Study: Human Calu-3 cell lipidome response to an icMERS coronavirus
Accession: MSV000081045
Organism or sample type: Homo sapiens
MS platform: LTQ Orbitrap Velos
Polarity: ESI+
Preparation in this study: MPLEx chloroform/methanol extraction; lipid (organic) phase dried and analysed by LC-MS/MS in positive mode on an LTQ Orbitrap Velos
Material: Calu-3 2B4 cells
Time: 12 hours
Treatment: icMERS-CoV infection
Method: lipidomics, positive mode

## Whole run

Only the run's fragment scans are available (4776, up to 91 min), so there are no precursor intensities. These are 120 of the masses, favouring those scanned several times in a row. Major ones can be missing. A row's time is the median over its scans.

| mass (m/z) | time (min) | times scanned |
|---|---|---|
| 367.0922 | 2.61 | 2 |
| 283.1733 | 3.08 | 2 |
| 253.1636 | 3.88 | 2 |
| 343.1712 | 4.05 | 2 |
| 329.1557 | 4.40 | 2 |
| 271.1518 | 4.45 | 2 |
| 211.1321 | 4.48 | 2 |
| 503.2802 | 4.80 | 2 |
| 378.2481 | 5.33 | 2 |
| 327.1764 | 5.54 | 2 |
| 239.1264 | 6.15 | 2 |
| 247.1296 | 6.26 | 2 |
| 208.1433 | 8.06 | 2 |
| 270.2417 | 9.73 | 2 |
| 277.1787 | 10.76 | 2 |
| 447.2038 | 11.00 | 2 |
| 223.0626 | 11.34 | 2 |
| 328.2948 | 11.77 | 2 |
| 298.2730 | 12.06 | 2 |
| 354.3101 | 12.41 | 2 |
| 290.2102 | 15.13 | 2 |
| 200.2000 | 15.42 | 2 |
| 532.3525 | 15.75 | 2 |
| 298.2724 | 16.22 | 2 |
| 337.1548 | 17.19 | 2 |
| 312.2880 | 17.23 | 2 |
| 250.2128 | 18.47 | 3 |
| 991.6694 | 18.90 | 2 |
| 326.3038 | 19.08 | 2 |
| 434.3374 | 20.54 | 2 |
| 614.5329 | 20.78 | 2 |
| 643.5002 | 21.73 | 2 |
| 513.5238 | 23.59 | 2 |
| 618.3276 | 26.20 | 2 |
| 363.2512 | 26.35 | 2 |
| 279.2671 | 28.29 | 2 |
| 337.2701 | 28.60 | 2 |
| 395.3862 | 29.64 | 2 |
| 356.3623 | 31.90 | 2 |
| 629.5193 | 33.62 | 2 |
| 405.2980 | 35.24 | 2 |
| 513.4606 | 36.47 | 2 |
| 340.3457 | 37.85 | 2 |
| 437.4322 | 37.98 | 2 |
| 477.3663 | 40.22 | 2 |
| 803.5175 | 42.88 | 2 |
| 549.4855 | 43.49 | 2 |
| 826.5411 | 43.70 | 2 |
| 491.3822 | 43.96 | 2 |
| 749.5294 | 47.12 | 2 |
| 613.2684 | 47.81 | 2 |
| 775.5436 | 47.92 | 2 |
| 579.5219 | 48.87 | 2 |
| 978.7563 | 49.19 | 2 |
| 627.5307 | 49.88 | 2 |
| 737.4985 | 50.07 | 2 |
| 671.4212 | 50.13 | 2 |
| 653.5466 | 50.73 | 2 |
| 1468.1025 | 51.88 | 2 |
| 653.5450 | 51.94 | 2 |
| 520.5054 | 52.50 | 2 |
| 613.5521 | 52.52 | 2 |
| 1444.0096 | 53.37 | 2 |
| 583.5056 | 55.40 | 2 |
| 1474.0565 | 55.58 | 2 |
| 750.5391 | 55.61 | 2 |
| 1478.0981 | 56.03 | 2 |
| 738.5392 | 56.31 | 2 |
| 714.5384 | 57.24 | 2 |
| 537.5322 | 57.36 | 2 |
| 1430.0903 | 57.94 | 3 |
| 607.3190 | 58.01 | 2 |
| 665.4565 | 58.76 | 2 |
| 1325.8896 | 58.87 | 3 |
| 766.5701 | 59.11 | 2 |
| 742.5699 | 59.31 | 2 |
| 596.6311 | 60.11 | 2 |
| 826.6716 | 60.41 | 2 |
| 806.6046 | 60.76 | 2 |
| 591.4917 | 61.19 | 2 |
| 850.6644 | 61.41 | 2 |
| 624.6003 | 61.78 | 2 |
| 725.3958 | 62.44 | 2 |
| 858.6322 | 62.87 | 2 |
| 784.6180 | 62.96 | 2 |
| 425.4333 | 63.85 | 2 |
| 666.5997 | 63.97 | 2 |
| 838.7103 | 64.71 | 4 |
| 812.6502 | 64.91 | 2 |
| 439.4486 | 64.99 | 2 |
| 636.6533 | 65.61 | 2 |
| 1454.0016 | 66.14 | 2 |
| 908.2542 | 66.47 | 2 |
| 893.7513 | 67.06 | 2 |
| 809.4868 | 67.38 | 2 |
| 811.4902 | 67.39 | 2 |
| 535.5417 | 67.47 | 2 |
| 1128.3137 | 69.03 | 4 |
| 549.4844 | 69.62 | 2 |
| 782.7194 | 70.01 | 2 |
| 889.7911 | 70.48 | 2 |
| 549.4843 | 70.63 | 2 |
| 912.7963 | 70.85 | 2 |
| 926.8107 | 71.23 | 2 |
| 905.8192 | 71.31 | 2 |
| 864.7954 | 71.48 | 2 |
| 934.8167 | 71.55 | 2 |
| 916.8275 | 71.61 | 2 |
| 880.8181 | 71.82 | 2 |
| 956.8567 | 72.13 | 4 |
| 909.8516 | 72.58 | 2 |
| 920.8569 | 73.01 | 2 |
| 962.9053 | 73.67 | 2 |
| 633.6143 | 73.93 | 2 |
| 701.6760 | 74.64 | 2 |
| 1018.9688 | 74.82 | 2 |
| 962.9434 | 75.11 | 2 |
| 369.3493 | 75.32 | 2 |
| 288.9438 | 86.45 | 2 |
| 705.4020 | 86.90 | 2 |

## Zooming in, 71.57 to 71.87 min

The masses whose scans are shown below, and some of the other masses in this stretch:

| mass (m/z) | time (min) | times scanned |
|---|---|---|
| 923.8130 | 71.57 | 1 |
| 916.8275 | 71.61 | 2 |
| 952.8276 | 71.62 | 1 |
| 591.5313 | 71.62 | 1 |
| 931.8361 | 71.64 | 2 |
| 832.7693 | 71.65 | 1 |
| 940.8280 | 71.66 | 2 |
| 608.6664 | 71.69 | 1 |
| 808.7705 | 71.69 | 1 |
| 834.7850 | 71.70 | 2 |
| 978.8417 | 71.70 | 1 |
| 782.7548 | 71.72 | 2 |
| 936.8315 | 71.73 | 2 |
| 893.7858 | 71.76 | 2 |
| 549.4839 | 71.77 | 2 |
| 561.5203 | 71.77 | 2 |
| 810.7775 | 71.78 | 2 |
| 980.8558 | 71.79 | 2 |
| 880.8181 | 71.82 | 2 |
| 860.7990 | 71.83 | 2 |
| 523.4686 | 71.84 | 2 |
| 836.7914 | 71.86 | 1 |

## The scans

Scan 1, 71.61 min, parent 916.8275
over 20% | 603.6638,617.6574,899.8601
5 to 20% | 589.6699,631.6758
Tentative composition C58H110NO6+.
Assigned peaks:
617.6574 C43H85O+
631.6758 C44H87O+

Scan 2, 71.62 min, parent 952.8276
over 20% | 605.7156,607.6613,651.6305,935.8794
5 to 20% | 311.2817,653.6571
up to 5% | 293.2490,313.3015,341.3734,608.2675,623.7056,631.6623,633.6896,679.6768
Tentative composition C61H110NO6+. Confidence 0.83.
Assigned peaks:
653.6571 C46H85O+

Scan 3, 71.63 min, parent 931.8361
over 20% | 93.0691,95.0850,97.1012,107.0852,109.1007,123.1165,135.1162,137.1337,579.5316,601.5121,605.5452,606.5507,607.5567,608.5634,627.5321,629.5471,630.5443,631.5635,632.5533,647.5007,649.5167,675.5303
Small ions: 135.1162 C10H15+, 123.1165 C9H15+, 109.1007 C8H13+, 107.0852 C8H11+, 97.1012 C7H13+, 95.0850 C7H11+, 93.0691 C7H9+.

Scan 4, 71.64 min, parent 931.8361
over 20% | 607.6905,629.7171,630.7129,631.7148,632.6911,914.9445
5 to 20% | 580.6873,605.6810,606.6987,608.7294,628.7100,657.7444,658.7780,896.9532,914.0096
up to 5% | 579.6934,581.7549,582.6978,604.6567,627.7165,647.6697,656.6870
Tentative composition C58H111N2O6+. This ion alone may not settle the call.

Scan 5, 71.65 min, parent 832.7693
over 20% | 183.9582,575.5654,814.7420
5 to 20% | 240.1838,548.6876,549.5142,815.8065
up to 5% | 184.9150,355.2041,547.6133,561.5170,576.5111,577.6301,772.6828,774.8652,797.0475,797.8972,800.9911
Tentative composition C53H102NO5+.

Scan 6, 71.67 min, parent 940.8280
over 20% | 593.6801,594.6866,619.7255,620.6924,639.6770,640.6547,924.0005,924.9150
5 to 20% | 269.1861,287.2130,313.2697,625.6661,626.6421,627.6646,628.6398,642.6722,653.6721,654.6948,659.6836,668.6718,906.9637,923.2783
Tentative composition C60H110NO6+.

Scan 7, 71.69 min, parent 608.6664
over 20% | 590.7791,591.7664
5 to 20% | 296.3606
Likely inorganic or metal-containing ion. A better scan would help confirm this. Confidence 0.78.

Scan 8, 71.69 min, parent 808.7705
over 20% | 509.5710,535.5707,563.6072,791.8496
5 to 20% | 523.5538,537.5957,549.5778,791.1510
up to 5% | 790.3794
Tentative composition C51H102NO5+. A better scan would help confirm this.

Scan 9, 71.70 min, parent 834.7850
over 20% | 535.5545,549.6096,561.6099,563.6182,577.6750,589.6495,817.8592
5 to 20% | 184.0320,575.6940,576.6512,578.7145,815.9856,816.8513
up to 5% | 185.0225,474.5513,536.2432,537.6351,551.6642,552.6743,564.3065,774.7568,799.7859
Tentative composition C53H104NO5+. A better scan would help confirm this.

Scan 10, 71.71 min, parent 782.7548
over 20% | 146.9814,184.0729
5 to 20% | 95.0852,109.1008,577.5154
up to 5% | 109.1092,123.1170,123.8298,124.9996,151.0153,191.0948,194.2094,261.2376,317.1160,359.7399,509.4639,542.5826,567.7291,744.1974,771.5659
Small ions: 109.1008 C8H13+, 95.0852 C7H11+.

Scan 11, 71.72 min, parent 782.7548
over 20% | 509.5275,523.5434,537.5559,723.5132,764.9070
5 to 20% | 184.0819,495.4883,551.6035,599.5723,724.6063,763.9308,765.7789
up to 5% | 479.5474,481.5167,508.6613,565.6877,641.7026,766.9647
Tentative composition C49H100NO5+.

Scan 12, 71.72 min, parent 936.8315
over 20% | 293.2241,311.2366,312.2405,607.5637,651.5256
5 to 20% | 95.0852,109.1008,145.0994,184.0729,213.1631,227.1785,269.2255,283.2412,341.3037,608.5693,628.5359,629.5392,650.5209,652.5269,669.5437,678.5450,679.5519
Tentative composition C61H110NO5+.
Assigned peaks:
95.0852 C7H11+
109.1008 C8H13+
213.1631 C16H21+
227.1785 C17H23+
269.2255 C20H29+
283.2412 C21H31+
311.2366 C22H31O+
341.3037 C21H41O3+
607.5637 C39H75O4+
629.5392 C40H71NO4+•
652.5269 C42H70NO4+
669.5437 C43H73O5+
679.5519 C44H73NO4+•

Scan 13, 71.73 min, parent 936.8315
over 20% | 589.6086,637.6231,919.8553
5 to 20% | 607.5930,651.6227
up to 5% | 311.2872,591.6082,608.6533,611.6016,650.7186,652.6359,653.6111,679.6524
Tentative composition C61H110NO5+. A better scan would help confirm this.

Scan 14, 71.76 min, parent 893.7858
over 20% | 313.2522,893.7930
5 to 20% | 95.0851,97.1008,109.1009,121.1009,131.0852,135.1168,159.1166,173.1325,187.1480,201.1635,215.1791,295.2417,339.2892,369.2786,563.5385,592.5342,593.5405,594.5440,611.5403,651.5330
Small ions: 173.1325 C13H17+, 159.1166 C12H15+, 135.1168 C10H15+, 131.0852 C10H11+, 121.1009 C9H13+, 109.1009 C8H13+, 97.1008 C7H13+, 95.0851 C7H11+.

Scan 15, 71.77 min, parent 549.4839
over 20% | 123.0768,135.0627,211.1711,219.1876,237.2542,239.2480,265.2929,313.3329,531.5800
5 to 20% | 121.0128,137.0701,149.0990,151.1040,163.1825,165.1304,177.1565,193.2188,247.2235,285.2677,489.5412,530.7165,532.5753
Ion formula C35H65O4+; adduct and structure open. A better scan would help confirm this.

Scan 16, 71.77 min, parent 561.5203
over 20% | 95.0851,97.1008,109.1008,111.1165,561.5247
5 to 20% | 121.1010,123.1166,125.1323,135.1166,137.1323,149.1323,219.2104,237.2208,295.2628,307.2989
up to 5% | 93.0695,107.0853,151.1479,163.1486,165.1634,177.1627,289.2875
Formula candidates: C37H69O3+ 0.85. Assuming C37H69O3+: peaks explained: 307.2989 C21H39O+, 295.2628 C19H35O2+, 237.2208 C16H29O+, 219.2104 C16H27+, 149.1323 C11H17+, 137.1323 C10H17+, 135.1166 C10H15+, 125.1323 C9H17+, 123.1166 C9H15+, 121.1010 C9H13+, 111.1165 C8H15+, 109.1008 C8H13+, 97.1008 C7H13+, 95.0851 C7H11+.

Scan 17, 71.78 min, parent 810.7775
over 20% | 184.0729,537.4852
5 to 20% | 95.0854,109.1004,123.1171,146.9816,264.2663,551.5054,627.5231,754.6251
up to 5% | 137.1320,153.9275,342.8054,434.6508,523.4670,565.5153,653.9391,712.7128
Small ions: 123.1171 C9H15+, 109.1004 C8H13+, 95.0854 C7H11+.

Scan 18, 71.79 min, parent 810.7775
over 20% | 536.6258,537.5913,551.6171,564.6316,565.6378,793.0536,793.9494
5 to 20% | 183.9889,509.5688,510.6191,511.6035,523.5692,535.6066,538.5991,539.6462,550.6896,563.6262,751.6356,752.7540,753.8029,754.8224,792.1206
Tentative composition C51H102NO5+. The selected precursor is its M+2 isotope peak.

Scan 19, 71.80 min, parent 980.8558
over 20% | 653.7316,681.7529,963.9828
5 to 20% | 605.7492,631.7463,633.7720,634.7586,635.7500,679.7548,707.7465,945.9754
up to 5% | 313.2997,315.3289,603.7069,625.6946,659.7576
Ion formula C63H114NO6+; adduct and structure open. A better scan would help confirm this.

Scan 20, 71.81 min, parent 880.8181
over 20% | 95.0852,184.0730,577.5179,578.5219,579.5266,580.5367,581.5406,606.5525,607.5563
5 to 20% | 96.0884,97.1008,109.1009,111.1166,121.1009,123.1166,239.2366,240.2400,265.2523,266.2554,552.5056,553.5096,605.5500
Tentative composition C55H108NO6+. The selected precursor is its M+2 isotope peak.

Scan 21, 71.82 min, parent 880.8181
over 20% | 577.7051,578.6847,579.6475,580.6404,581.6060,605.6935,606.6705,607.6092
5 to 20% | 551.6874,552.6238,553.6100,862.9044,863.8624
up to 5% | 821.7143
Tentative composition C55H108NO6+. The selected precursor is its M+2 isotope peak.

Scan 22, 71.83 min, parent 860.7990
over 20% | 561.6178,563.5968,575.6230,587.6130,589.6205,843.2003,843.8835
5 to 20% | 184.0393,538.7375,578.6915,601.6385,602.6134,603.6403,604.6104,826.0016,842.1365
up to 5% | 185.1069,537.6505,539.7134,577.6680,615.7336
Tentative composition C55H106NO5+. A better scan would help confirm this.

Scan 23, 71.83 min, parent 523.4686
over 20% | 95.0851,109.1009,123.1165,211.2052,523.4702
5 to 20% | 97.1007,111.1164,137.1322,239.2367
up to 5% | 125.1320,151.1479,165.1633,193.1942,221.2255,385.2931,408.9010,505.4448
Tentative composition C33H63O4+.
Assigned peaks:
95.0851 C7H11+
97.1007 C7H13+
109.1009 C8H13+
111.1164 C8H15+
123.1165 C9H15+
125.1320 C9H17+
137.1322 C10H17+
151.1479 C11H19+
193.1942 C14H25+
211.2052 C14H27O+
221.2255 C16H29+
239.2367 C16H31O+
523.4702 C33H63O4+ precursor

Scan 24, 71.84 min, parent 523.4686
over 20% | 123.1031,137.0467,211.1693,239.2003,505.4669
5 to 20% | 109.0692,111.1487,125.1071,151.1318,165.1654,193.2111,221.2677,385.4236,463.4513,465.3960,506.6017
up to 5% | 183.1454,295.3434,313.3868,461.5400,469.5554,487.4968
Tentative composition C33H63O4+. Confidence 0.63.
Assigned peaks:
211.1693 C13H23O2+
239.2003 C15H27O2+
463.4513 C31H59O2+ loss of C2H4O2

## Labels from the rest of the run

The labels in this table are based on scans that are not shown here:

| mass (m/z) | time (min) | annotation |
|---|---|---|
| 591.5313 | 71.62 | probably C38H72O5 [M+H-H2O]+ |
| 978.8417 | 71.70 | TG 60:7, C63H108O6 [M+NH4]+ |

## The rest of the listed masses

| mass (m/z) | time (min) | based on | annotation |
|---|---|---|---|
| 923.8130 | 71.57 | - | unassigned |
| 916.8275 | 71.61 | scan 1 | tentatively C58H110NO6+ |
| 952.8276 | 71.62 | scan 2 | tentatively C61H110NO6+ |
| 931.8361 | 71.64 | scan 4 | tentatively C58H111N2O6+ |
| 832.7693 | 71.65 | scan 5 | tentatively C53H102NO5+ |
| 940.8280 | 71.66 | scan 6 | tentatively C60H110NO6+ |
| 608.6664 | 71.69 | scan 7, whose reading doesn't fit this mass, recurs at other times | unassigned (perhaps background, or a peak's tail) |
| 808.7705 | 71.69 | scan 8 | tentatively C51H102NO5+ |
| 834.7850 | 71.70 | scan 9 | tentatively C53H104NO5+ |
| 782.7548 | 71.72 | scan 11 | tentatively C49H100NO5+ |
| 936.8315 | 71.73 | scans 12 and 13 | tentatively C61H110NO5+ |
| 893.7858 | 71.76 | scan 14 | unassigned |
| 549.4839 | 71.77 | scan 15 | probably C35H65O4+ |
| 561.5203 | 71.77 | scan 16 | unassigned |
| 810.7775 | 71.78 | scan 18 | perhaps an isotope peak of C51H102NO5+ |
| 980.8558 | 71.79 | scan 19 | probably C63H114NO6+ |
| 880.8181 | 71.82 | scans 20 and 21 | perhaps an isotope peak of C55H108NO6+ |
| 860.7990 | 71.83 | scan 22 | tentatively C55H106NO5+ |
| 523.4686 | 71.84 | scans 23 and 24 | tentatively C33H63O4+ |
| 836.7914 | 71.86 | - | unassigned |